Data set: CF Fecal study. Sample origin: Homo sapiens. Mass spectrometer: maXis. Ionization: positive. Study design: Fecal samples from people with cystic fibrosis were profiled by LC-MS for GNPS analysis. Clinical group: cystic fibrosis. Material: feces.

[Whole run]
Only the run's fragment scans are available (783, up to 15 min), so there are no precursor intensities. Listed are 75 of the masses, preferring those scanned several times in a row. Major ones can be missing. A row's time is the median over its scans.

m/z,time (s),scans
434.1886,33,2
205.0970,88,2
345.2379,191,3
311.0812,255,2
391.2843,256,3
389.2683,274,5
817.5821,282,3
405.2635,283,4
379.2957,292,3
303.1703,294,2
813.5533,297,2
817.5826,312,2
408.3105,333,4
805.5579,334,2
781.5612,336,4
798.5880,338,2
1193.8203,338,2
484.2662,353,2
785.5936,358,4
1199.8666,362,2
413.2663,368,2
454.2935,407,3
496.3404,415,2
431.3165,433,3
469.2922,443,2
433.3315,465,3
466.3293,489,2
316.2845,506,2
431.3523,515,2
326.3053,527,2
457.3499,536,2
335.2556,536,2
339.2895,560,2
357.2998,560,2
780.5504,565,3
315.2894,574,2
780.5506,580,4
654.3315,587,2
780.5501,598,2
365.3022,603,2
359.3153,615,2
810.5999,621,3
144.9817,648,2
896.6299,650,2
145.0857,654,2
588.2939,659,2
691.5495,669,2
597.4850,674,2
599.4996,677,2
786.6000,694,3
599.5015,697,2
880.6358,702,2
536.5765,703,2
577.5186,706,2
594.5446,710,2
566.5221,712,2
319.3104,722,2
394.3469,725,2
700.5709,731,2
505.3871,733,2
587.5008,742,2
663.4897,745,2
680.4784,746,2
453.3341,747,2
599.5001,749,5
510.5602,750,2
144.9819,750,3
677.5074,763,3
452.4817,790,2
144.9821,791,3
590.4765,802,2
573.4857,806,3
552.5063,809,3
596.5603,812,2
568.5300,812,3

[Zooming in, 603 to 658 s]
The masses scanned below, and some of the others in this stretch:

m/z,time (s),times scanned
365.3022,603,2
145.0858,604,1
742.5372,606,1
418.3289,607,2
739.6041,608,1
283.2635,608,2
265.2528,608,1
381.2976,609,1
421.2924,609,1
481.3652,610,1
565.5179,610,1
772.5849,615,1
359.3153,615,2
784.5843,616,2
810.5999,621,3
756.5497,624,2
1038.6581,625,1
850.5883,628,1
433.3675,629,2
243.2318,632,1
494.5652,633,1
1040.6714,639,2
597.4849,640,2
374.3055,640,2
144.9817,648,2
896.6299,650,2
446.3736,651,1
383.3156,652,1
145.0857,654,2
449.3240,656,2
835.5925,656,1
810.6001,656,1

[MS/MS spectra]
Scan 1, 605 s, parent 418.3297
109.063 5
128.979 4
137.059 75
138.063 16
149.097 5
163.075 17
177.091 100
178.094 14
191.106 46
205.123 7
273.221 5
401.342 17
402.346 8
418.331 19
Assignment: Tentative composition C26H44NO3+. A better scan would help confirm this. (p = 0.88).
Peak formulas, by exact mass:
137.059 C8H9O2+
163.075 C10H11O2+
177.091 C11H13O2+
191.106 C12H15O2+
273.221 C19H29O+ (C7H15NO2 lost)
418.331 C26H44NO3+ (precursor)

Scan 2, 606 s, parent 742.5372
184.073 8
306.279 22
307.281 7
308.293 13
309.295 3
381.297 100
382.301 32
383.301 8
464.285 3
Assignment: Tentative composition C41H77NO8P+. (p = 0.86). Likely class: Glycerophospholipids.
Candidates for C41H76NO8P [M+H]+, with the chance of each:
LNAPE 18:1/N-18:2, CCCCCC=CCC=CCCCCCCCC(=O)NCCOP(=O)(O)OCC(O)COC(=O)CCCCCCCC=CCCCCCCCC 0.11
none of these 0.89
Peak formulas, by exact mass:
184.073 C5H15NO4P+
306.279 C20H36NO+
308.293 C20H38NO+
381.297 C23H41O4+

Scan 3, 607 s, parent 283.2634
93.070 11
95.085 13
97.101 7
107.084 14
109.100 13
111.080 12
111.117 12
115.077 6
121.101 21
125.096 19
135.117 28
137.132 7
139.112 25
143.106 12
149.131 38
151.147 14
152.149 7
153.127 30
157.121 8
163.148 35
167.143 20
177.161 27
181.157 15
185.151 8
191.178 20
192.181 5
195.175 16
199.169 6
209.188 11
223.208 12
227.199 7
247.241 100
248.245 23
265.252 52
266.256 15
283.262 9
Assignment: Ion C18H35O2+, likely [M+H]+ of C18H34O2; structure open. (p = 0.82). Likely class: Fatty Acyls.
Peak formulas, by exact mass:
93.070 C7H9+
95.085 C7H11+ (C11H24O2 lost)
97.101 C7H13+ (C11H22O2 lost)
109.100 C8H13+ (C10H22O2 lost)
111.080 C7H11O+ (C11H24O lost)
111.117 C8H15+ (C10H20O2 lost)
121.101 C9H13+
125.096 C8H13O+ (C10H22O lost)
135.117 C10H15+
137.132 C10H17+ (C8H18O2 lost)
139.112 C9H15O+ (C9H20O lost)
143.106 C8H15O2+ (C10H20 lost)
149.131 C11H17+
151.147 C11H19+ (C7H16O2 lost)
153.127 C10H17O+ (C8H18O lost)
157.121 C9H17O2+ (C9H18 lost)
167.143 C11H19O+ (C7H16O lost)
199.169 C12H23O2+ (C6H12 lost)
227.199 C14H27O2+ (C4H8 lost)
247.241 C18H31+ (2 H2O lost)
265.252 C18H33O+ (H2O lost)
283.262 C18H35O2+ (precursor)

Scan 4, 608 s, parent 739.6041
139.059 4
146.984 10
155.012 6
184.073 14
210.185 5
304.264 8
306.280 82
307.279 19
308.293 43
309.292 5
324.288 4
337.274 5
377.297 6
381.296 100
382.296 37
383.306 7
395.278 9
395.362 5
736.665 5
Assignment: Tentative composition C42H84NaO8+. Some main peaks are unassigned, so the spectrum may be mixed.

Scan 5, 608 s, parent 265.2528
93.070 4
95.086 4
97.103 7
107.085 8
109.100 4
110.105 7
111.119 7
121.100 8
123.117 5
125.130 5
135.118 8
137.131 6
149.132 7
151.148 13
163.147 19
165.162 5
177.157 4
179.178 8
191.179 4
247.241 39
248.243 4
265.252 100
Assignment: Comes out with scan 3, and the two masses fit one molecule, C18H34O2, as [M+H]+ there and [M+H-H2O]+ here. That would make the ion C18H33O+.

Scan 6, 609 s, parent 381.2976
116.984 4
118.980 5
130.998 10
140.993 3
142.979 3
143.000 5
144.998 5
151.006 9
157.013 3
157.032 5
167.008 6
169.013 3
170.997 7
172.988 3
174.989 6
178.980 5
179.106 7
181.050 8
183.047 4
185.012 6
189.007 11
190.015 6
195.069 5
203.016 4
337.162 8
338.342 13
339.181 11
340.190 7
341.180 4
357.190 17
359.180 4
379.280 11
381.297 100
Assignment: Tentative composition C21H42NaO4+. A better scan would help confirm this.

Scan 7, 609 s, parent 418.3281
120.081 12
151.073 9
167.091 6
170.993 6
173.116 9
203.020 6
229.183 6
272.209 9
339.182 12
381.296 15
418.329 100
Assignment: Composition C24H45NNaO3+; not identified further. This ion alone may not settle the call.

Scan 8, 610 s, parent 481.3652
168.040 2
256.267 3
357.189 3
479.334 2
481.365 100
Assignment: Tentative composition C30H50NaO3+. This ion alone may not settle the call.

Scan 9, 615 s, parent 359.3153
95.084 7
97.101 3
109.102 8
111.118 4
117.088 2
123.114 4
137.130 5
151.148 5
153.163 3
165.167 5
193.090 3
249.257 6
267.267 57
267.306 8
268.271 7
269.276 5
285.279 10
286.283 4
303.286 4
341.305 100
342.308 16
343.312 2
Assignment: Probably MG 18:0, C21H42O4, as [M+H]+. (p = 0.74).
Peak formulas, by exact mass:
109.102 C8H13+
151.148 C11H19+
249.257 C18H33+
267.267 C18H35O+ (C3H8O3 lost)
285.279 C18H37O2+ (C3H6O2 lost)
341.305 C21H41O3+ (H2O lost)

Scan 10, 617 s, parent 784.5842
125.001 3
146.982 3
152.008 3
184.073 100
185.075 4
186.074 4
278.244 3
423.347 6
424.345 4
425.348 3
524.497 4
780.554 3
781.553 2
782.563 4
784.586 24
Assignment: Probably PC 36:3, C44H82NO8P, as [M+H]+. (p = 0.83).
Peak formulas, by exact mass:
184.073 C5H15NO4P+
423.347 C26H47O4+
784.586 C44H83NO8P+ (precursor)

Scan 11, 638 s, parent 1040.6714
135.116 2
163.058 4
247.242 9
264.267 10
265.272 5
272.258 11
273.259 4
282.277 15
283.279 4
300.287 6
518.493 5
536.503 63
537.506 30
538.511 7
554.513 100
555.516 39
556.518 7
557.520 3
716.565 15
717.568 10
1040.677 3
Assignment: Tentative composition C52H98NO19+. Some main peaks are unassigned, so the spectrum may be mixed.

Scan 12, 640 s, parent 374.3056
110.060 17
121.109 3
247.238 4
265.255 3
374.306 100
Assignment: Ion C24H40NO2+, likely [M+H]+ of C24H39NO2; structure open. (p = 0.87).
Peak formulas, by exact mass:
110.060 C6H8NO+
374.306 C24H40NO2+ (precursor)

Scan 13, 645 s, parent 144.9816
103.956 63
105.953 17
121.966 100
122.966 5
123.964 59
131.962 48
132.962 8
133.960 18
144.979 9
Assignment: Likely inorganic or metal-containing ion. (p = 0.80)

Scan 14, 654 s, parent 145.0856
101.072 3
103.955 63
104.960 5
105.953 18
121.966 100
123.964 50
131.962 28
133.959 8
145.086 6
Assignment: Tentative composition C7H13O3+. Some main peaks are unassigned, so the spectrum may be mixed.

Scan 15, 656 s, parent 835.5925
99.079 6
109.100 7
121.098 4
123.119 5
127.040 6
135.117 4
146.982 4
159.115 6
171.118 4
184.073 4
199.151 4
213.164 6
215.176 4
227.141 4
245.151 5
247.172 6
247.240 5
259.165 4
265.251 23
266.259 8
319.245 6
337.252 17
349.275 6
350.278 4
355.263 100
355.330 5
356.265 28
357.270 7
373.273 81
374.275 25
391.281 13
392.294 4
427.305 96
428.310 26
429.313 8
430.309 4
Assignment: Tentative composition C48H83O11+. (p = 0.86).
Peak formulas, by exact mass:
135.117 C10H15+
213.164 C16H21+
227.141 C16H19O+
265.251 C18H33O+
337.252 C24H33O+
355.263 C24H35O2+
373.273 C24H37O3+
427.305 C24H43O6+

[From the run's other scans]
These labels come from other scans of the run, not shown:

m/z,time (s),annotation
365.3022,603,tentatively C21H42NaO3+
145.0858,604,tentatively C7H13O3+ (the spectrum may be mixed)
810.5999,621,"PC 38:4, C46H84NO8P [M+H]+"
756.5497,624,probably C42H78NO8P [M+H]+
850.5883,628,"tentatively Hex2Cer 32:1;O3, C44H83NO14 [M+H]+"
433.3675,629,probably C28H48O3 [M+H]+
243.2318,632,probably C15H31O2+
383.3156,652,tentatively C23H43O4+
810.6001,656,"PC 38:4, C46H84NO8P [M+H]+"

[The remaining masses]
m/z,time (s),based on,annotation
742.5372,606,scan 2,tentatively C41H77NO8P+
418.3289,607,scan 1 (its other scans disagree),tentatively C26H44NO3+
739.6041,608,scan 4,tentatively C42H84NaO8+ (the spectrum may be mixed)
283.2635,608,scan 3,probably C18H34O2 [M+H]+
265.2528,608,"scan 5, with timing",probably [M+H-H2O]+ of the molecule that gives 283.2635 (C18H34O2)
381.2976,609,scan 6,tentatively C21H42NaO4+
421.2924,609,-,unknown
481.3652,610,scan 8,tentatively C30H50NaO3+
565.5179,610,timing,probably [2M+H]+ of the molecule that gives 283.2635 (C18H34O2)
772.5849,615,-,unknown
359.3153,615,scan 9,"likely MG 18:0, C21H42O4 [M+H]+"
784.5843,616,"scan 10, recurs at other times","likely PC 36:3, C44H82NO8P [M+H]+ (perhaps background, or a peak's tail)"
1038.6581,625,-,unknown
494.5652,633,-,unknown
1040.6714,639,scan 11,tentatively C52H98NO19+ (the spectrum may be mixed)
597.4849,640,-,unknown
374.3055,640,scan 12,probably C24H39NO2 [M+H]+
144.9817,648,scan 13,probably an inorganic or metal-containing ion
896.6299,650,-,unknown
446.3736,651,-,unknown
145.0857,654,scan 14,tentatively C7H13O3+ (the spectrum may be mixed)
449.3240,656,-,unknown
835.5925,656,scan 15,tentatively C48H83O11+

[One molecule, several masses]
- At 608 s, 3 masses probably come from one molecule, C18H34O2: 283.2635 [M+H]+, 265.2528 [M+H-H2O]+ and 565.5179 [2M+H]+.